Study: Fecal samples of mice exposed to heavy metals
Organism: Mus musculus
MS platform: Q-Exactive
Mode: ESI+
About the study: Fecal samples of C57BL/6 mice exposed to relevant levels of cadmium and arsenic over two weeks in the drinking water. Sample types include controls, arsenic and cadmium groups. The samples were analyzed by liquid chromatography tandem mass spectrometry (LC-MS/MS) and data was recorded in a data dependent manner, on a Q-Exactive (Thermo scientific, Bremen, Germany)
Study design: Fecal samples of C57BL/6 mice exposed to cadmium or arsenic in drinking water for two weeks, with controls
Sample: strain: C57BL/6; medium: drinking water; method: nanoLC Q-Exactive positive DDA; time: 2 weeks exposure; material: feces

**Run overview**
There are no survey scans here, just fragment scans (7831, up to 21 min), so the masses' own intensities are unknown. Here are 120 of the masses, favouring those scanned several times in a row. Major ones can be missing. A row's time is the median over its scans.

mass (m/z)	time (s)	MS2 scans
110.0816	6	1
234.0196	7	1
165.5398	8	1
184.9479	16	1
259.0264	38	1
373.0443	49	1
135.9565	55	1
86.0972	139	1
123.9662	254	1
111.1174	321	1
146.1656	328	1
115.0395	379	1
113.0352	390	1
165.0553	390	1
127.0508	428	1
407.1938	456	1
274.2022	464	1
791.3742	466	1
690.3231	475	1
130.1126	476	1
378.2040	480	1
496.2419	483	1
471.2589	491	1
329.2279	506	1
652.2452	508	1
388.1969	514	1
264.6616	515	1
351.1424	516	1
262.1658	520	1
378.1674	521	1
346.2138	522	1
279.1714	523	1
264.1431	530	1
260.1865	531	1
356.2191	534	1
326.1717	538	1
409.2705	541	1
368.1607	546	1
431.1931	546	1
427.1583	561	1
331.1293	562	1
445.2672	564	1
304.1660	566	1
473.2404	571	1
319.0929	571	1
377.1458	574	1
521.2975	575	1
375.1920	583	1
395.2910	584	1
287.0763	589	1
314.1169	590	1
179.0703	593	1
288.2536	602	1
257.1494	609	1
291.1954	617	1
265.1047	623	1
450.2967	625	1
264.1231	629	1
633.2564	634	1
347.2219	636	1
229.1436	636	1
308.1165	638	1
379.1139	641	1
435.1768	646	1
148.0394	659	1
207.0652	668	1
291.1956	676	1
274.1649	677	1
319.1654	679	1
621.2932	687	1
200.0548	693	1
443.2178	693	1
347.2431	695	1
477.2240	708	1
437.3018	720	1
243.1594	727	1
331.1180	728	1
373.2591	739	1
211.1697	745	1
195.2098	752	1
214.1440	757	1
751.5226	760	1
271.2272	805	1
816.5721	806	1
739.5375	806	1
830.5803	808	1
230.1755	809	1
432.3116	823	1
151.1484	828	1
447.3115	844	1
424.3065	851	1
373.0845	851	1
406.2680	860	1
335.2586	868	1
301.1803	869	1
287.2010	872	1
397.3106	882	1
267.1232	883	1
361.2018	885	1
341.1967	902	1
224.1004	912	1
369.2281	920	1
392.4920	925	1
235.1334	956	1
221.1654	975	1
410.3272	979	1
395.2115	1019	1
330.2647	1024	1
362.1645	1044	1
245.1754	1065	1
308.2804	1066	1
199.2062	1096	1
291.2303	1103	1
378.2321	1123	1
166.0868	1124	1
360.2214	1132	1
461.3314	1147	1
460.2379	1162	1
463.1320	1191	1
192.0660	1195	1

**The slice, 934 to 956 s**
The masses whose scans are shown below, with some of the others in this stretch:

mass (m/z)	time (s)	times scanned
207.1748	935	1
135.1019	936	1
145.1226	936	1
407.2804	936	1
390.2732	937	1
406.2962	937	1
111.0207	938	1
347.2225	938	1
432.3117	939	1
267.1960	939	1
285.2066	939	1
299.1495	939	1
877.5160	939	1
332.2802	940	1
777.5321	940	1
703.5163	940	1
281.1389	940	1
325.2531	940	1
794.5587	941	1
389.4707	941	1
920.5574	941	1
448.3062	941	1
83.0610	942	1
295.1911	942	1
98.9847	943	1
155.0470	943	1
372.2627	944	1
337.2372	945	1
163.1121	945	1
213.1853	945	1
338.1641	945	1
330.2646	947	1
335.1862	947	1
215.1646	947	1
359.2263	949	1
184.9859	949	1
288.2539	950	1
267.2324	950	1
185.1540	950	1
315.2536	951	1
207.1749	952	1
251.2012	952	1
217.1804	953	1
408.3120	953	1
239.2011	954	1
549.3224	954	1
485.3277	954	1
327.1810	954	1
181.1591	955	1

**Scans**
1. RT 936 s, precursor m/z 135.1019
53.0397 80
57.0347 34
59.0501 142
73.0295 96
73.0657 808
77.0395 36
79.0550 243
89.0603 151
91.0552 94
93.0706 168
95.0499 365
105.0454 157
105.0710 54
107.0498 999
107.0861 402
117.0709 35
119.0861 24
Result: The ion is C6H15O3+.

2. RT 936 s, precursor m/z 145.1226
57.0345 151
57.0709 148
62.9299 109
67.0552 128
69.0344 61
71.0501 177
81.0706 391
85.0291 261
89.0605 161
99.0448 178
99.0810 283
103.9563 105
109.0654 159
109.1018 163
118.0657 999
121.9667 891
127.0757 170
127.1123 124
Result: C8H17O2+; most likely C8H16O2 as [M+H]+. No structure assigned. Some main peaks are unassigned, so the spectrum may be mixed.

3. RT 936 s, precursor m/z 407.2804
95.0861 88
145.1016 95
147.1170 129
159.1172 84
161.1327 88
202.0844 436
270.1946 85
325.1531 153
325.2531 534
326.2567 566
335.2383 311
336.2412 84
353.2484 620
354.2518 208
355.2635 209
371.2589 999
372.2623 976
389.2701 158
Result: C24H39O5+; most likely C24H38O5 as [M+H]+. No structure assigned. Confidence 0.76. Class: Steroids and steroid derivatives.
Peak assignments: 389.2701: C24H37O4+ (loss of H2O); 371.2589: C24H35O3+ (loss of 2 H2O); 353.2484: C24H33O2+ (loss of 3 H2O); 335.2383: C24H31O+; 325.2531: C23H33O+; 161.1327: C12H17+; 159.1172: C12H15+; 147.1170: C11H15+; 145.1016: C11H13+; 95.0861: C7H11+

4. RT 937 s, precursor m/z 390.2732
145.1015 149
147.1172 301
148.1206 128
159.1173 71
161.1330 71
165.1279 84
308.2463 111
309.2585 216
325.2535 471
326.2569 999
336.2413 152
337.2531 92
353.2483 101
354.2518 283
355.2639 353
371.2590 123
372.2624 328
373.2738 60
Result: The ion is C24H37O4+. The selected precursor is its M+1 isotope peak.

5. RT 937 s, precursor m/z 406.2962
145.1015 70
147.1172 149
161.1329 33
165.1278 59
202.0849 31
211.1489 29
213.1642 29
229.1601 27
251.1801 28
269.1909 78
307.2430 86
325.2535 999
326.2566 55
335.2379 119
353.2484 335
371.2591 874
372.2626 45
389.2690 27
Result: The ion is C24H40NO4+. Confidence 1.00.
Peak assignments: 371.2591: C24H35O3+ (loss of H2O + NH3); 353.2484: C24H33O2+ (loss of 2 H2O + NH3); 335.2379: C24H31O+; 325.2535: C23H33O+; 307.2430: C23H31+; 165.1278: C11H17O+; 147.1172: C11H15+; 145.1015: C11H13+

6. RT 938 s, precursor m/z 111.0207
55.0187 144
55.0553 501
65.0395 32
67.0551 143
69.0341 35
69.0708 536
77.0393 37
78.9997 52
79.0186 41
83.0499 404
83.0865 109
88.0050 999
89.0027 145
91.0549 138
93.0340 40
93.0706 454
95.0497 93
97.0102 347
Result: By mass alone: 55.0187 C3H3O+.

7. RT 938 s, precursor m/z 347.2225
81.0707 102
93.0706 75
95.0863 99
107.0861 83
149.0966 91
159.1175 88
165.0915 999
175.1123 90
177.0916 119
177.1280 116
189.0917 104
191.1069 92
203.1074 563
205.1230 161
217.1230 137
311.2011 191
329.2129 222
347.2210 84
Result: C21H31O4+; most likely C21H30O4 as [M+H]+. No structure assigned. Confidence 0.96.
Chance of each structure for C21H30O4 [M+H]+: Cc1c(C)c2c(c(C)c1O)C=CC(C)(CCCC(C)CCC(=O)O)O2 (in silico) 0.13; not listed 0.87
Peak assignments: 347.2210: C21H31O4+ (precursor); 329.2129: C21H29O3+ (loss of H2O); 311.2011: C21H27O2+ (loss of 2 H2O); 217.1230: C14H17O2+; 205.1230: C13H17O2+; 203.1074: C13H15O2+; 191.1069: C12H15O2+; 189.0917: C12H13O2+; 177.1280: C12H17O+; 177.0916: C11H13O2+; 175.1123: C12H15O+; 165.0915: C10H13O2+; 159.1175: C12H15+; 149.0966: C10H13O+; 107.0861: C8H11+; 95.0863: C7H11+; 93.0706: C7H9+; 81.0707: C6H9+

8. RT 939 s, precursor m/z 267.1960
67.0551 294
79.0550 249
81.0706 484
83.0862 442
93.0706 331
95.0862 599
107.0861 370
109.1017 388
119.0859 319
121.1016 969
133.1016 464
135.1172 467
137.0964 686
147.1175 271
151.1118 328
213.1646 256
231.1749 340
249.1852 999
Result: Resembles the [M+H-2H2O]+ spectrum of FA 18:2;O3 (m/z 293.2111); the precursor differs by -C2H2. That gives C16H27O3+. The link is tentative.
Peak assignments: 249.1852: C16H25O2+ (loss of H2O); 231.1749: C16H23O+ (loss of 2 H2O); 213.1646: C16H21+ (loss of 3 H2O); 151.1118: C10H15O+; 147.1175: C11H15+; 137.0964: C9H13O+; 135.1172: C10H15+; 133.1016: C10H13+; 121.1016: C9H13+; 119.0859: C9H11+; 109.1017: C8H13+; 107.0861: C8H11+; 95.0862: C7H11+; 93.0706: C7H9+; 83.0862: C6H11+; 81.0706: C6H9+; 79.0550: C6H7+; 67.0551: C5H7+

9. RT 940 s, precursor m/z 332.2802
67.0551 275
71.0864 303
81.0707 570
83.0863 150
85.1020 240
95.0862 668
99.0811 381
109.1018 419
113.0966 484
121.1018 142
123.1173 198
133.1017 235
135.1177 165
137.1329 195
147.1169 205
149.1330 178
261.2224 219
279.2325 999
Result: C18H38NO4+; most likely C18H34O4 as [M+NH4]+. No structure assigned. Confidence 0.98.
Peak assignments: 279.2325: C18H31O2+ (loss of 2 H2O + NH3); 261.2224: C18H29O+; 149.1330: C11H17+; 147.1169: C11H15+; 137.1329: C10H17+; 135.1177: C10H15+; 133.1017: C10H13+; 123.1173: C9H15+; 121.1018: C9H13+; 113.0966: C7H13O+; 109.1018: C8H13+; 99.0811: C6H11O+; 95.0862: C7H11+; 85.1020: C6H13+; 83.0863: C6H11+; 81.0707: C6H9+; 71.0864: C5H11+; 67.0551: C5H7+

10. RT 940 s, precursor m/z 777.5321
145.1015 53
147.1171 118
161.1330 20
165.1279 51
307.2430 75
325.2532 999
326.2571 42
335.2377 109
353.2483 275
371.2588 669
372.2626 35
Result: Ion formula probably C48H73O8+. Confidence 0.90.
Peak assignments: 371.2588: C24H35O3+; 353.2483: C24H33O2+; 335.2377: C24H31O+; 325.2532: C23H33O+; 307.2430: C23H31+; 165.1279: C11H17O+; 147.1171: C11H15+; 145.1015: C11H13+

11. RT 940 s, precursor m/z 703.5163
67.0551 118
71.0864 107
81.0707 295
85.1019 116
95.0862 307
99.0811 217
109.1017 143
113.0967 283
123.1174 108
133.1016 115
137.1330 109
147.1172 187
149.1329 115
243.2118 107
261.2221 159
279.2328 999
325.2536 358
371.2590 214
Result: Candidate ion formulas, none certain: C42H71O8+ 0.80. The first would be C42H70O8 as [M+H]+. Under C42H71O8+: fragments: 371.2590 C24H35O3+, 325.2536 C23H33O+, 279.2328 C18H31O2+, 261.2221 C18H29O+, 243.2118 C18H27+, 149.1329 C11H17+, 147.1172 C11H15+, 137.1330 C10H17+, 133.1016 C10H13+, 123.1174 C9H15+, 113.0967 C7H13O+, 109.1017 C8H13+, 99.0811 C6H11O+, 95.0862 C7H11+, 85.1019 C6H13+, 81.0707 C6H9+, 71.0864 C5H11+, 67.0551 C5H7+.

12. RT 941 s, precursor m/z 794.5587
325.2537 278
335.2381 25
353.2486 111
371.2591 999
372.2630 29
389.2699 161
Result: Tentatively 3,12-Diketocholanic acid, CC(CCC(=O)O)C1CCC2C3CCC4CC(=O)CCC4(C)C3CC(=O)C12C (C24H36O4, [2M+NH4]+). Another ion of the same compound would help confirm this. Confidence 0.63.
Peak assignments: 389.2699: C24H37O4+; 371.2591: C24H35O3+; 353.2486: C24H33O2+; 325.2537: C23H33O+

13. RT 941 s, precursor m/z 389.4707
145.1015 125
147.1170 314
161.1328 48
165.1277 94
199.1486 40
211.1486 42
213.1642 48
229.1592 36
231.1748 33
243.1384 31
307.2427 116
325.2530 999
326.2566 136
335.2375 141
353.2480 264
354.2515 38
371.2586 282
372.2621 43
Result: By mass alone: 147.1170 C11H15+, 145.1015 C11H13+.

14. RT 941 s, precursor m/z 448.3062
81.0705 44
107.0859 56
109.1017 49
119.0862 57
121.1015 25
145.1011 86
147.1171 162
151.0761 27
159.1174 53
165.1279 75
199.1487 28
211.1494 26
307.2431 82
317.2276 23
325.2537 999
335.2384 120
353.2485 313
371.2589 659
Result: C26H42NO5+; most likely C26H38O5 as [M+NH4]+. No structure assigned. Confidence 0.85.
Peak assignments: 371.2589: C24H35O3+ (loss of C2H7NO2); 353.2485: C24H33O2+; 335.2384: C24H31O+; 325.2537: C23H33O+; 307.2431: C23H31+; 165.1279: C11H17O+; 159.1174: C12H15+; 147.1171: C11H15+; 145.1011: C11H13+; 119.0862: C9H11+; 109.1017: C8H13+; 107.0859: C8H11+; 81.0705: C6H9+

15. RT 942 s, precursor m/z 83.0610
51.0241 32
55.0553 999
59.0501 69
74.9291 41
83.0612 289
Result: Ion formula probably C4H7N2+.

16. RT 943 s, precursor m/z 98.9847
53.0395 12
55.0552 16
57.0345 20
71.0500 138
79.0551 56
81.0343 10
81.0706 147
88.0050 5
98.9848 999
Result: Unknown.

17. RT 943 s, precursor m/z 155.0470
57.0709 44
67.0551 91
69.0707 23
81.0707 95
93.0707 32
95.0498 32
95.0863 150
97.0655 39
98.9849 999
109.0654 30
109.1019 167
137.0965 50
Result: Mass differences fit C4H8 to 98.9849. By mass alone: 67.0551 C5H7+. Candidate ion formulas, none certain: C4H12O4P+ 0.46.

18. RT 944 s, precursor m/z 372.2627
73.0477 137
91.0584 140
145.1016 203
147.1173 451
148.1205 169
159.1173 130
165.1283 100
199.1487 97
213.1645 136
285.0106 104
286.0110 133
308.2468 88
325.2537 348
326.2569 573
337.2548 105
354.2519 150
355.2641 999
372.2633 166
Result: Ion formula probably C24H35O3+. The selected precursor is its M+1 isotope peak.

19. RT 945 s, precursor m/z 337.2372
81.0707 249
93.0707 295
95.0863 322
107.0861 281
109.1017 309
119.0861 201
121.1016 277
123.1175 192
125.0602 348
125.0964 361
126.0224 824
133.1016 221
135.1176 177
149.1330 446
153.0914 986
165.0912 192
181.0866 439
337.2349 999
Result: By mass alone: 149.1330 C11H17+, 135.1176 C10H15+, 133.1016 C10H13+, 123.1175 C9H15+, 121.1016 C9H13+, 119.0861 C9H11+, 109.1017 C8H13+, 107.0861 C8H11+, 95.0863 C7H11+, 93.0707 C7H9+, 81.0707 C6H9+.

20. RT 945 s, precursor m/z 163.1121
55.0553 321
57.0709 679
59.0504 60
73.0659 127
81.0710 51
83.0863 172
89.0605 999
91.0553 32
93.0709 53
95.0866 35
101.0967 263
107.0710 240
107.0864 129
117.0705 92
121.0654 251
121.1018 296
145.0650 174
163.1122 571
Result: The ion is C11H15O+. Confidence 0.97.
Peak assignments: 163.1122: C11H15O+ (precursor); 121.1018: C9H13+ (loss of C2H2O); 121.0654: C8H9O+ (loss of C3H6); 117.0705: C9H9+ (loss of C2H6O); 107.0864: C8H11+ (loss of C3H4O); 93.0709: C7H9+ (loss of C4H6O); 83.0863: C6H11+ (loss of C5H4O); 81.0710: C6H9+ (loss of C5H6O); 73.0659: C4H9O+ (loss of C7H6); 59.0504: C3H7O+; 57.0709: C4H9+; 55.0553: C4H7+

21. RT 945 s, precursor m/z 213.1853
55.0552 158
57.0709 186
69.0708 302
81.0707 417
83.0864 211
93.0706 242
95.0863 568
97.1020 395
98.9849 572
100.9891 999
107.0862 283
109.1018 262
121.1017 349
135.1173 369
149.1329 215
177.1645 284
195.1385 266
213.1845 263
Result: C13H25O2+; most likely C13H24O2 as [M+H]+. No structure assigned. Confidence 0.83.
Peak assignments: 213.1845: C13H25O2+ (precursor); 177.1645: C13H21+ (loss of 2 H2O); 149.1329: C11H17+; 135.1173: C10H15+; 109.1018: C8H13+; 107.0862: C8H11+; 97.1020: C7H13+; 95.0863: C7H11+; 93.0706: C7H9+; 83.0864: C6H11+; 81.0707: C6H9+; 69.0708: C5H9+; 57.0709: C4H9+; 55.0552: C4H7+

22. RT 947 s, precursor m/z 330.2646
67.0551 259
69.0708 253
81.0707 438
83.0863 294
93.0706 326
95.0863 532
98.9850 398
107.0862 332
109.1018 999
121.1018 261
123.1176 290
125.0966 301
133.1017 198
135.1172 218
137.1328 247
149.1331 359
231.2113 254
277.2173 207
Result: The ion is C18H36NO4+. A better scan would help confirm this. Confidence 0.98.
Peak assignments: 277.2173: C18H29O2+ (loss of 2 H2O + NH3); 231.2113: C17H27+; 149.1331: C11H17+; 137.1328: C10H17+; 135.1172: C10H15+; 133.1017: C10H13+; 125.0966: C8H13O+; 123.1176: C9H15+; 121.1018: C9H13+; 109.1018: C8H13+; 107.0862: C8H11+; 95.0863: C7H11+; 93.0706: C7H9+; 83.0863: C6H11+; 81.0707: C6H9+; 69.0708: C5H9+; 67.0551: C5H7+

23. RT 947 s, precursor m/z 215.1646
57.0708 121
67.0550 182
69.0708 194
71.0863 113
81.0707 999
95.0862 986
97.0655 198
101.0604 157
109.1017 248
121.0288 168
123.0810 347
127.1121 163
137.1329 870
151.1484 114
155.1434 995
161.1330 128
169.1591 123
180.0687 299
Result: C12H23O3+; most likely C12H22O3 as [M+H]+. No structure assigned. Confidence 0.92.
Peak assignments: 169.1591: C11H21O+ (loss of CH2O2); 161.1330: C12H17+ (loss of 3 H2O); 155.1434: C10H19O+ (loss of C2H4O2); 151.1484: C11H19+ (loss of CH2O2 + H2O); 137.1329: C10H17+ (loss of C2H6O3); 127.1121: C8H15O+ (loss of C4H8O2); 109.1017: C8H13+; 101.0604: C5H9O2+; 97.0655: C6H9O+; 95.0862: C7H11+; 81.0707: C6H9+; 71.0863: C5H11+; 69.0708: C5H9+; 67.0550: C5H7+; 57.0708: C4H9+

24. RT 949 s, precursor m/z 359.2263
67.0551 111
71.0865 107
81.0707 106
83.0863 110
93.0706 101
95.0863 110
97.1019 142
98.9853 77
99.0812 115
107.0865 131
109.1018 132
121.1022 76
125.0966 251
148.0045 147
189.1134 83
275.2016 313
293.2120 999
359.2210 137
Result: By mass alone: 121.1022 C9H13+, 109.1018 C8H13+, 107.0865 C8H11+, 99.0812 C6H11O+, 97.1019 C7H13+, 95.0863 C7H11+, 93.0706 C7H9+, 83.0863 C6H11+, 81.0707 C6H9+, 71.0865 C5H11+, 67.0551 C5H7+. Candidate ion formulas, none certain: C19H35O4S+ 0.35.

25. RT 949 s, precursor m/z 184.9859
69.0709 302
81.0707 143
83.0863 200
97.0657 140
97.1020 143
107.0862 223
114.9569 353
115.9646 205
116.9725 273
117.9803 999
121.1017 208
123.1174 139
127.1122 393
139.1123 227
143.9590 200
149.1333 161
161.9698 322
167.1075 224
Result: No confident match or formula.

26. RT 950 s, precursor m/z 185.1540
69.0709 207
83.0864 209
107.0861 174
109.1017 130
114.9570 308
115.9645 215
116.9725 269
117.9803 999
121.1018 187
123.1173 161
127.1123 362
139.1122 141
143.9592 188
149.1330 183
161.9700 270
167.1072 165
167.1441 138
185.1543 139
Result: C11H21O2+; most likely C11H20O2 as [M+H]+. No structure assigned. Some main peaks are unassigned, so the spectrum may be mixed.

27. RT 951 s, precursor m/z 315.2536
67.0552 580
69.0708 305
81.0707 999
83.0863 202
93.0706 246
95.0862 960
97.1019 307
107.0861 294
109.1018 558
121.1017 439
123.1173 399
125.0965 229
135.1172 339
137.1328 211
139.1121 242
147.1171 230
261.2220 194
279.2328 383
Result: Tentatively the lipid FA 18:1;O2 (C18H34O4, [M+H]+). Confidence 0.54.
Peak assignments: 279.2328: C18H31O2+ (loss of 2 H2O); 261.2220: C18H29O+ (loss of 3 H2O); 147.1171: C11H15+; 139.1121: C9H15O+; 137.1328: C10H17+; 135.1172: C10H15+; 125.0965: C8H13O+; 123.1173: C9H15+; 121.1017: C9H13+; 109.1018: C8H13+; 107.0861: C8H11+; 97.1019: C7H13+; 95.0862: C7H11+; 93.0706: C7H9+; 83.0863: C6H11+; 81.0707: C6H9+; 69.0708: C5H9+; 67.0552: C5H7+

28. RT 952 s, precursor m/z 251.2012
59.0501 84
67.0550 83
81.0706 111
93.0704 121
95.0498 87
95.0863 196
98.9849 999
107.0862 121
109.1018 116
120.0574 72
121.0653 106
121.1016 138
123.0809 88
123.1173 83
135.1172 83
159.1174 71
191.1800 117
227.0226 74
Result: The ion is C16H27O2+. Confidence 1.00.
Peak assignments: 191.1800: C14H23+ (loss of C2H4O2); 135.1172: C10H15+; 123.1173: C9H15+; 123.0809: C8H11O+; 121.1016: C9H13+; 121.0653: C8H9O+; 109.1018: C8H13+; 107.0862: C8H11+; 95.0863: C7H11+; 95.0498: C6H7O+; 93.0704: C7H9+; 81.0706: C6H9+; 67.0550: C5H7+; 59.0501: C3H7O+

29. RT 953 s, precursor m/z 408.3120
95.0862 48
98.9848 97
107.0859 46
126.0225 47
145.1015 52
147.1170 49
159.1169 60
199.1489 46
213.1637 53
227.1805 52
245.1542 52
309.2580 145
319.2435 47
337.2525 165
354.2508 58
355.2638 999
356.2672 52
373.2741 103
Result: [M+NH4]+ of C24H38O4; a weak lead is 7alpha-hydroxy-3-oxo-5beta-cholan-24-oate, CC(CCC(=O)O)C1CCC2C3C(O)CC4CC(=O)CCC4(C)C3CCC12C or something close to it. Confidence 0.67.
Peak assignments: 373.2741: C24H37O3+ (loss of H2O + NH3); 355.2638: C24H35O2+ (loss of 2 H2O + NH3); 337.2525: C24H33O+; 319.2435: C24H31+; 309.2580: C23H33+; 213.1637: C16H21+; 199.1489: C15H19+; 159.1169: C12H15+; 147.1170: C11H15+; 145.1015: C11H13+; 107.0859: C8H11+; 95.0862: C7H11+

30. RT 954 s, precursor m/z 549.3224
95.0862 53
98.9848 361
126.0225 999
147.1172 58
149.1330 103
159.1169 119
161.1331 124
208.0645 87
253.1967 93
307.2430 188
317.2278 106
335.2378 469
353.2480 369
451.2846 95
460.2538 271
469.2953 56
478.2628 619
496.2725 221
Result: Ion formula probably C26H49N2O8S+. Another ion of the same compound would help confirm this. Confidence 0.73.
Peak assignments: 478.2628: C26H40NO5S+; 460.2538: C26H38NO4S+; 317.2278: C16H33N2O2S+; 253.1967: C19H25+; 208.0645: C7H14NO4S+; 161.1331: C12H17+; 159.1169: C12H15+; 149.1330: C11H17+; 147.1172: C11H15+; 126.0225: C2H8NO3S+; 95.0862: C7H11+

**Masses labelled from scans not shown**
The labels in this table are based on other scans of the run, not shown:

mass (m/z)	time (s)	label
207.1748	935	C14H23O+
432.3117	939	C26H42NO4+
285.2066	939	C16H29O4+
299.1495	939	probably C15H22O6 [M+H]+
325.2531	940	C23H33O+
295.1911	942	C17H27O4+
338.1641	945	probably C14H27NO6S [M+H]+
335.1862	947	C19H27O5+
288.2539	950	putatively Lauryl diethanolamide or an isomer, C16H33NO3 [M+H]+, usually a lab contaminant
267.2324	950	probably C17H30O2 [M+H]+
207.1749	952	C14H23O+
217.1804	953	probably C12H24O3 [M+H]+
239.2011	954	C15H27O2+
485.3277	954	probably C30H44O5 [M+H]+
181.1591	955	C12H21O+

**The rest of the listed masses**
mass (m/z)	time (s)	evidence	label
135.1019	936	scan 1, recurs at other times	probably C6H15O3+ (perhaps background, or a peak's tail)
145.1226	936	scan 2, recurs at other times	probably C8H16O2 [M+H]+ (the spectrum may be mixed) (perhaps background, or a peak's tail)
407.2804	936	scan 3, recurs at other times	probably C24H38O5 [M+H]+ (perhaps background, or a peak's tail)
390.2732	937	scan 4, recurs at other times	perhaps an isotope peak of C24H37O4+ (perhaps background, or a peak's tail)
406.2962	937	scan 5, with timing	probably [M+NH4]+ of the molecule that gives 794.5587 (tentatively 3,12-Diketocholanic acid)
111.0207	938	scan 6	unassigned
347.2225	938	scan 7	probably C21H30O4 [M+H]+
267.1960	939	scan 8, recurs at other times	C16H27O3+ (perhaps background, or a peak's tail)
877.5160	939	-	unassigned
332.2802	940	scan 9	probably C18H34O4 [M+NH4]+
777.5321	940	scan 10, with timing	probably [2M+H]+ of the molecule that gives 794.5587 (tentatively 3,12-Diketocholanic acid)
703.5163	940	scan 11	unassigned
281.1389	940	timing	probably [M+H-H2O]+ of the molecule that gives 299.1495 (C15H22O6)
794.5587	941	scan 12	tentatively 3,12-Diketocholanic acid, C24H36O4 [2M+NH4]+
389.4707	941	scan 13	unassigned
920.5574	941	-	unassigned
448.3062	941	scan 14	probably C26H38O5 [M+NH4]+
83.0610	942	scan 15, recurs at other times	tentatively C4H7N2+ (perhaps background, or a peak's tail)
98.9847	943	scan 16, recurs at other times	unassigned (perhaps background, or a peak's tail)
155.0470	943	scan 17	unassigned
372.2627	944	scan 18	perhaps an isotope peak of C24H35O3+
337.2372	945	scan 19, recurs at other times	unassigned (perhaps background, or a peak's tail)
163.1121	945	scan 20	C11H15O+
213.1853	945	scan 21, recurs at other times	probably C13H24O2 [M+H]+ (perhaps background, or a peak's tail)
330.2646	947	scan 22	probably C18H36NO4+
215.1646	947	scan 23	probably C12H22O3 [M+H]+
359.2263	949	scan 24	unassigned
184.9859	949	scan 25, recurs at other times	unassigned (perhaps background, or a peak's tail)
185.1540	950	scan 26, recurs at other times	probably C11H20O2 [M+H]+ (the spectrum may be mixed) (perhaps background, or a peak's tail)
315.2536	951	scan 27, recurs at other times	tentatively FA 18:1;O2, C18H34O4 [M+H]+ (perhaps background, or a peak's tail)
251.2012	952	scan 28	C16H27O2+
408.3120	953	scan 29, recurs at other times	tentatively 7alpha-hydroxy-3-oxo-5beta-cholan-24-oate or an isomer, C24H38O4 [M+NH4]+ (perhaps background, or a peak's tail)
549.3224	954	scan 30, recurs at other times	tentatively C26H49N2O8S+ (perhaps background, or a peak's tail)
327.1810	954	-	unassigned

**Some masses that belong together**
- At 939 s, 2 masses probably come from one molecule, C15H22O6: 299.1495 [M+H]+ and 281.1389 [M+H-H2O]+.
- At 941 s, 3 masses probably come from one molecule, tentatively 3,12-Diketocholanic acid (C24H36O4): 794.5587 [2M+NH4]+, 406.2962 [M+NH4]+ and 777.5321 [2M+H]+.